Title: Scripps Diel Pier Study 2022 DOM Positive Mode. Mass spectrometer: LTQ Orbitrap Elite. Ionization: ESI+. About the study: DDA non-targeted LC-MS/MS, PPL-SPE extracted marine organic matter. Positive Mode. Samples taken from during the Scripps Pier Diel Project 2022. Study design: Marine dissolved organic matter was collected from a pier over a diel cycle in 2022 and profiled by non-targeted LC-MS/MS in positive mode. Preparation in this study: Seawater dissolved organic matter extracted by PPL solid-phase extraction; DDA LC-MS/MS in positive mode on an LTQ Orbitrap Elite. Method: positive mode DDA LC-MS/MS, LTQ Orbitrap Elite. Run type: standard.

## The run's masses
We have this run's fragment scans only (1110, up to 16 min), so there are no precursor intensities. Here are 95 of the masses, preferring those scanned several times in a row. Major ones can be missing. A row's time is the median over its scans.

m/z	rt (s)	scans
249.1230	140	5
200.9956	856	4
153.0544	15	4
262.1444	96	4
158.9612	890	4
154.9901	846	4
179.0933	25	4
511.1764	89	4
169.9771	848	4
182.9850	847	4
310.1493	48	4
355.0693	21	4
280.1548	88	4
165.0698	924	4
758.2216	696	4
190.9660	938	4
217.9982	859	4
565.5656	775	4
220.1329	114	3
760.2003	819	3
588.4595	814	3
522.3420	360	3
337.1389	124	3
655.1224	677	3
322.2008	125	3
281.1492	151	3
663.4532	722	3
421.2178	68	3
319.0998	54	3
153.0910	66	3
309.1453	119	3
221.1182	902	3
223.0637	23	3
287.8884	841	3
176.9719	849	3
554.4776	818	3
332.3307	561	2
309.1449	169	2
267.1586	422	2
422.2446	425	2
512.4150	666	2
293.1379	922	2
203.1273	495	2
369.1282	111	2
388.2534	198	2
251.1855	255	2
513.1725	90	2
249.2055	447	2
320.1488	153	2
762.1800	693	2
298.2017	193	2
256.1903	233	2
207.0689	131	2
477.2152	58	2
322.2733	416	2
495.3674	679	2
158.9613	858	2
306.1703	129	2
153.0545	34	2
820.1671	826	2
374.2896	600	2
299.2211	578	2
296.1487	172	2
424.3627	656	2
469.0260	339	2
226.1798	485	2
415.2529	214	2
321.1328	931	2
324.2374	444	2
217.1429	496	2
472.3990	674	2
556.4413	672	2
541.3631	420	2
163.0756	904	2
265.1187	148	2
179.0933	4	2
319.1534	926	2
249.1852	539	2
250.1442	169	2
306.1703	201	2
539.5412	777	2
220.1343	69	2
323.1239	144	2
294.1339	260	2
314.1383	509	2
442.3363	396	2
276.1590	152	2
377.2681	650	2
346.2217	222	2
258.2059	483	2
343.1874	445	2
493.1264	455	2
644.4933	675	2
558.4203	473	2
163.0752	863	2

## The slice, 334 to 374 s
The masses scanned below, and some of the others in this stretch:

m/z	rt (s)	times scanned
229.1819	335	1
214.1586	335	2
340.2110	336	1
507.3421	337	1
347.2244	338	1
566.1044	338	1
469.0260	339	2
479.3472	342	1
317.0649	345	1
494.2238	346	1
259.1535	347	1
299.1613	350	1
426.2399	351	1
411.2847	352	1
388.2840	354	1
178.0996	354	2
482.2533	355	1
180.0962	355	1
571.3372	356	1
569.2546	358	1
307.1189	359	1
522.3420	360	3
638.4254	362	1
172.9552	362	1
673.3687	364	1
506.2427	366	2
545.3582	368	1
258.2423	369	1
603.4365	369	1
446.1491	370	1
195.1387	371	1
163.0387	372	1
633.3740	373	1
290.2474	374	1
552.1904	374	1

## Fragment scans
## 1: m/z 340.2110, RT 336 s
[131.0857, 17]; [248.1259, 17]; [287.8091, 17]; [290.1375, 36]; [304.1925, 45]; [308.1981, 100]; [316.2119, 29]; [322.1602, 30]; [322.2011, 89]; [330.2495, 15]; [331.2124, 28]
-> Ion formula probably C18H30NO5+.

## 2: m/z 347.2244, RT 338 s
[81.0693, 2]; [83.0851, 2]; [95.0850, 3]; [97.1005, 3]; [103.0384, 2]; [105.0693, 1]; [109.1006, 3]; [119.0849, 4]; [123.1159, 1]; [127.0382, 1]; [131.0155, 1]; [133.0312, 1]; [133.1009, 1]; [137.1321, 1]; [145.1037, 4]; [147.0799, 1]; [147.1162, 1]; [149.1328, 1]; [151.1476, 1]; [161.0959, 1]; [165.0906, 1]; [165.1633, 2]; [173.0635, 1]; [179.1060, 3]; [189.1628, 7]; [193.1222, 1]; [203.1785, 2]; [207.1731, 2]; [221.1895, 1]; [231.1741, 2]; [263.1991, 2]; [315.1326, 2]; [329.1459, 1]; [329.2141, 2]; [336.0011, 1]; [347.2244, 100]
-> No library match. Formula candidates: C18H35O4S+ 0.60. If right, neutral C18H34O4S, [M+H]+. Assuming C18H35O4S+: fragment formulas: 329.2141 C18H33O3S+, 263.1991 C17H27O2+, 231.1741 C16H23O+, 221.1895 C15H25O+, 207.1731 C14H23O+, 203.1785 C15H23+, 189.1628 C14H21+, 179.1060 C11H15O2+, 165.1633 C12H21+, 165.0906 C10H13O2+, 161.0959 C11H13O+, 151.1476 C11H19+, 147.1162 C11H15+, 147.0799 C10H11O+, 145.1037 C8H17S+, 137.1321 C10H17+, 133.1009 C10H13+, 133.0312 C5H9O2S+, 131.0155 C5H7O2S+, 127.0382 C6H7O3+, 123.1159 C9H15+, 119.0849 C9H11+, 109.1006 C8H13+, 105.0693 C8H9+, 103.0384 C4H7O3+, 97.1005 C7H13+, 95.0850 C7H11+, 83.0851 C6H11+, 81.0693 C6H9+.

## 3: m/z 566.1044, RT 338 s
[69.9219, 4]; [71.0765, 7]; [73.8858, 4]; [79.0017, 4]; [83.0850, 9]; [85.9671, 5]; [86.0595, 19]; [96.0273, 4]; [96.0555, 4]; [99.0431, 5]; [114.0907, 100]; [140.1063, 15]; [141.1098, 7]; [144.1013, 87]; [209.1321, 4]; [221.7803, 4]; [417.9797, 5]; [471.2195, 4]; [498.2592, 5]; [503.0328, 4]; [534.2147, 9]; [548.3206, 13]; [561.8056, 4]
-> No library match. Formula candidates: C29H21NNaO10+ 0.23. Fragments with one fitting formula: 144.1013 C7H14NO2+, 140.1063 C8H14NO+, 114.0907 C6H12NO+, 86.0595 C4H8NO+, 83.0850 C6H11+.

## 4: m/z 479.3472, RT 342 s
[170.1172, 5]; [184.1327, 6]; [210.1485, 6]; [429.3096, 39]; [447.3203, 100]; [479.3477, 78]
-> Ion C27H47N2O5+, likely [M+H]+ of C27H46N2O5; structure open.
Peak formulas, by exact mass: 170.1172 C9H16NO2+; 184.1327 C10H18NO2+; 210.1485 C12H20NO2+; 429.3096 C26H41N2O3+; 447.3203 C26H43N2O4+ (CH4O lost); 479.3477 C27H47N2O5+ precursor

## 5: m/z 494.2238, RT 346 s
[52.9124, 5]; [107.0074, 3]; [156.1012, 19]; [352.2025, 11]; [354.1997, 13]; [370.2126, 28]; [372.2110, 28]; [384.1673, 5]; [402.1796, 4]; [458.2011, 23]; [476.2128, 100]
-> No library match. Formula: undetermined. Mass differences fit H2O to 476.2128, 2 H2O to 458.2011. Fragments with one fitting formula: 156.1012 C8H14NO2+.

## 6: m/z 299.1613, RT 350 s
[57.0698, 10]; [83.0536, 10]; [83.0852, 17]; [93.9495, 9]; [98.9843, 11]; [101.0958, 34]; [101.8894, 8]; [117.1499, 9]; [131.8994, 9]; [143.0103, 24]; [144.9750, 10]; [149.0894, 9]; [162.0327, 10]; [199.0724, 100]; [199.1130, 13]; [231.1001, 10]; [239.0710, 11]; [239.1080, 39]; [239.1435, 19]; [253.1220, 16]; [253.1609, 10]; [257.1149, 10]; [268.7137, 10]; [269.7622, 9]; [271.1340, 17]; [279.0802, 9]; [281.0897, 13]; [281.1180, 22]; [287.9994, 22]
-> Tentatively Bis(2-butoxyethyl) hydrogen phosphate, CCCCOCCOP(=O)(O)OCCOCCCC (C12H27O6P, [M+H]+).

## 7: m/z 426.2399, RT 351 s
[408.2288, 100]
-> Ion formula C24H37KNO3+; adduct and structure open. Another ion of the same compound would help confirm this.
Peak formulas, by exact mass: 408.2288 C24H35KNO2+ (H2O lost)

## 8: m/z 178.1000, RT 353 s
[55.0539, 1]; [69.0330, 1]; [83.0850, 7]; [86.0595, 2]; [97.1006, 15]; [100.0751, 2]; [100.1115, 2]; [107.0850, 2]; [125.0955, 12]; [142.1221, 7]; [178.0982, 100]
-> Tentatively 8-chlorooctanamide, NC(=O)CCCCCCCCl (C8H16ClNO, [M+H]+).
Peak formulas, by exact mass: 55.0539 C4H7+; 69.0330 C4H5O+; 83.0850 C6H11+ (C2H6ClNO lost); 86.0595 C4H8NO+ (C4H9Cl lost); 97.1006 C7H13+ (CH4ClNO lost); 100.0751 C5H10NO+ (C3H7Cl lost); 100.1115 C6H14N+ (C2H3ClO lost); 142.1221 C8H16NO+ (HCl lost); 178.0982 C8H17ClNO+ precursor
Candidates for C8H16ClNO [M+H]+, with the chance of each: 8-chlorooctanamide, NC(=O)CCCCCCCCl 63%; none of these 37%

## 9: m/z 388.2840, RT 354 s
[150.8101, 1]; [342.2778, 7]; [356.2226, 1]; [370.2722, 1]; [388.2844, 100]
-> Ion C24H38NO3+, likely [M+H]+ of C24H37NO3; structure open.
Peak formulas, by exact mass: 342.2778 C23H36NO+ (CH2O2 lost); 370.2722 C24H36NO2+ (H2O lost); 388.2844 C24H38NO3+ precursor
Candidates for C24H37NO3 [M+H]+, with the chance of each: CC(C)CN1CC2=C(CCC3C2(C)CCC2C(C)(C(=O)O)CCCC23C)C1=O 39%; CC(C)CN1CC2=C(C1=O)C1(C)CCC3C(C)(C(=O)O)CCCC3(C)C1CC2 21%; none of these 40%

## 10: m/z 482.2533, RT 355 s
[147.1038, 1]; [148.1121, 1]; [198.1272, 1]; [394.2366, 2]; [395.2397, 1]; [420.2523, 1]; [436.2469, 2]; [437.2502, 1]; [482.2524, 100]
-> Ion formula probably C28H36NO6+.
Peak formulas, by exact mass: 147.1038 C10H13N+•; 148.1121 C10H14N+; 198.1272 C14H16N+; 394.2366 C25H32NO3+ (C3H4O3 lost); 420.2523 C27H34NO3+ (CH2O3 lost); 436.2469 C27H34NO4+ (CH2O2 lost); 482.2524 C28H36NO6+ precursor

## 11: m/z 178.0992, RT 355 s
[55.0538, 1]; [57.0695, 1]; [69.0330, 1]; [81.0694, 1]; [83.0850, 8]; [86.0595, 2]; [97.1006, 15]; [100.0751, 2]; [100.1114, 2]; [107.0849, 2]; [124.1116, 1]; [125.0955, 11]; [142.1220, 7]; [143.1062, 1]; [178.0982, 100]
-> Tentatively 8-chlorooctanamide, NC(=O)CCCCCCCCl (C8H16ClNO, [M+H]+).
Peak formulas, by exact mass: 55.0538 C4H7+; 69.0330 C4H5O+; 81.0694 C6H9+; 83.0850 C6H11+ (C2H6ClNO lost); 86.0595 C4H8NO+ (C4H9Cl lost); 97.1006 C7H13+ (CH4ClNO lost); 100.0751 C5H10NO+ (C3H7Cl lost); 100.1114 C6H14N+ (C2H3ClO lost); 124.1116 C8H14N+; 142.1220 C8H16NO+ (HCl lost); 178.0982 C8H17ClNO+ precursor
Candidates for C8H16ClNO [M+H]+, with the chance of each: 8-chlorooctanamide, NC(=O)CCCCCCCCl 64%; none of these 36%

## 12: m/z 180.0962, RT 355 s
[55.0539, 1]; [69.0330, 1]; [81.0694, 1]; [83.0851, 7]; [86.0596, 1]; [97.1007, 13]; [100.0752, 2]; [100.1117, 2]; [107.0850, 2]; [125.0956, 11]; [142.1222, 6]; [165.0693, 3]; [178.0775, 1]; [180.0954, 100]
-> Tentatively 8-chlorooctanamide, NC(=O)CCCCCCCCl (C8H16ClNO, [M+H]+). The selected precursor is its M+2 isotope peak.

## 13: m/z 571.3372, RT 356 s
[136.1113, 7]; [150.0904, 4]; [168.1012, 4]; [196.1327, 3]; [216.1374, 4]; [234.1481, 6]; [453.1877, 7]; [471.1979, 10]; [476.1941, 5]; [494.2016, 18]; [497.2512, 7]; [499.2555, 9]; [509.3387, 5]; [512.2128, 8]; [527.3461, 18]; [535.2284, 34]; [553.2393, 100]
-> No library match. Formula: undetermined. Mass differences fit CO2 to 527.3461. Fragments with one fitting formula: 136.1113 C9H14N+.

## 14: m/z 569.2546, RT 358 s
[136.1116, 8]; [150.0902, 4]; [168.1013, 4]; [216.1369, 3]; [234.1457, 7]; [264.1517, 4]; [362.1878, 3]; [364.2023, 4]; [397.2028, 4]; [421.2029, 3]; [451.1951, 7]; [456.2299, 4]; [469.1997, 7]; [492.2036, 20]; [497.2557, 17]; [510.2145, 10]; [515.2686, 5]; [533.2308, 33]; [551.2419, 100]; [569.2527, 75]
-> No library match. Formula: undetermined. Mass differences fit H2O to 551.2419, 2 H2O to 533.2308. Fragments with one fitting formula: 136.1116 C9H14N+.

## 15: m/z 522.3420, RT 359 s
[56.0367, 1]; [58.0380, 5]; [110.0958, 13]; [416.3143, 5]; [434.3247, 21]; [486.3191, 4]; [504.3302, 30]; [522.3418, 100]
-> Ion formula probably C29H48NO7+.
Peak formulas, by exact mass: 110.0958 C7H12N+; 416.3143 C26H42NO3+; 434.3247 C26H44NO4+ (C3H4O3 lost); 486.3191 C29H44NO5+ (2 H2O lost); 504.3302 C29H46NO6+ (H2O lost); 522.3418 C29H48NO7+ precursor

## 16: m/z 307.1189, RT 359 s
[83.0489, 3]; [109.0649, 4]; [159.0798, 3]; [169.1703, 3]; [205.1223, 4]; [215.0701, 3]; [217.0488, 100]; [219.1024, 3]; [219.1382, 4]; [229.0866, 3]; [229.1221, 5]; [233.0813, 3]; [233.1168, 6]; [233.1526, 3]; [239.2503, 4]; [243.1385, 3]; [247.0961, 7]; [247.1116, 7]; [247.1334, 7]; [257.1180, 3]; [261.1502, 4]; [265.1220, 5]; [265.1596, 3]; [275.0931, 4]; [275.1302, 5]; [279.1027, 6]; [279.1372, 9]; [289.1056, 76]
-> Ion C16H19O6+, likely [M+H]+ of C16H18O6; structure open.
Peak formulas, by exact mass: 205.1223 C13H17O2+; 217.0488 C12H9O4+ (C4H10O2 lost); 229.1221 C15H17O2+ (CH2O4 lost); 233.1168 C14H17O3+ (C2H2O3 lost); 247.0961 C14H15O4+ (C2H4O2 lost); 289.1056 C16H17O5+ (H2O lost)

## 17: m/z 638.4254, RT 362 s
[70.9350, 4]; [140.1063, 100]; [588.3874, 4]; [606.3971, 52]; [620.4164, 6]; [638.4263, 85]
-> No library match. Formula: undetermined. Mass differences fit CH4O to 606.3971. Fragments with one fitting formula: 140.1063 C8H14NO+.

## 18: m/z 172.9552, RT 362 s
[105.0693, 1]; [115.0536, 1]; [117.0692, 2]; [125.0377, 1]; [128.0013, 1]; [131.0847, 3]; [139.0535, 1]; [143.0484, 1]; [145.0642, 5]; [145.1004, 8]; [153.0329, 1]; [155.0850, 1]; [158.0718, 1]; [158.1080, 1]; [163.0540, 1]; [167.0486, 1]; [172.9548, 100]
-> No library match. Formula: undetermined.

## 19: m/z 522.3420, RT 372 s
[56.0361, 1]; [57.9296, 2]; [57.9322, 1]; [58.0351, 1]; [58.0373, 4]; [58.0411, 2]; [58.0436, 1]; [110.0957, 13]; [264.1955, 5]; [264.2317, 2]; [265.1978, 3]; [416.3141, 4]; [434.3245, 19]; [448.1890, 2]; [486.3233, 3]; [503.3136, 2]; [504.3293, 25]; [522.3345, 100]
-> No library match. Formula candidates: C29H48NO7+ 0.90. If right, neutral C29H47NO7, [M+H]+. Assuming C29H48NO7+: peaks explained: 504.3293 C29H46NO6+, 434.3245 C26H44NO4+, 416.3141 C26H42NO3+, 264.2317 C17H30NO+, 264.1955 C16H26NO2+, 110.0957 C7H12N+. Mass differences fit H2O to 504.3293.

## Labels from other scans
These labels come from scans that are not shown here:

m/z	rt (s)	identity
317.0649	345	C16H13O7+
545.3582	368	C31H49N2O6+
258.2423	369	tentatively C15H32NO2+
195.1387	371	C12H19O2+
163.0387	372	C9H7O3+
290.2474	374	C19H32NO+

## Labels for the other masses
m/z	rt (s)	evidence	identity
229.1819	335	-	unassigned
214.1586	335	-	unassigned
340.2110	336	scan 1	tentatively C18H30NO5+
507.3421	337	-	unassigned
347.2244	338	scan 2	unassigned
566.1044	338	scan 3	unassigned
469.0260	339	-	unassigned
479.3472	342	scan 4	probably C27H46N2O5 [M+H]+
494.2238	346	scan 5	unassigned
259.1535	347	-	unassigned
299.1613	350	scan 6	tentatively Bis(2-butoxyethyl) hydrogen phosphate, C12H27O6P [M+H]+, usually a lab contaminant
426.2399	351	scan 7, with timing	probably [M+K]+ of the molecule that gives 388.2840 (C24H37NO3)
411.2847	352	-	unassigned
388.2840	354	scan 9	probably C24H37NO3 [M+H]+
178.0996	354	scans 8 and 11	tentatively 8-chlorooctanamide, C8H16ClNO [M+H]+
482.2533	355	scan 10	tentatively C28H36NO6+
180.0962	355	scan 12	perhaps an isotope peak of C8H17ClNO+
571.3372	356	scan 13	unassigned
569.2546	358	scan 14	unassigned
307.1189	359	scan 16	probably C16H18O6 [M+H]+
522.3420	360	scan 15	tentatively C29H48NO7+
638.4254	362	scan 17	unassigned
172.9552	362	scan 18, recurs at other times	unassigned (perhaps background, or a peak's tail)
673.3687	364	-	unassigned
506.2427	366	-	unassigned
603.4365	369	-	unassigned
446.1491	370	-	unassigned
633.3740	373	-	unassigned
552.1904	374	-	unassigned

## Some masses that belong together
- At 354 s, 2 masses probably come from one molecule, C24H37NO3: 388.2840 [M+H]+ and 426.2399 [M+K]+.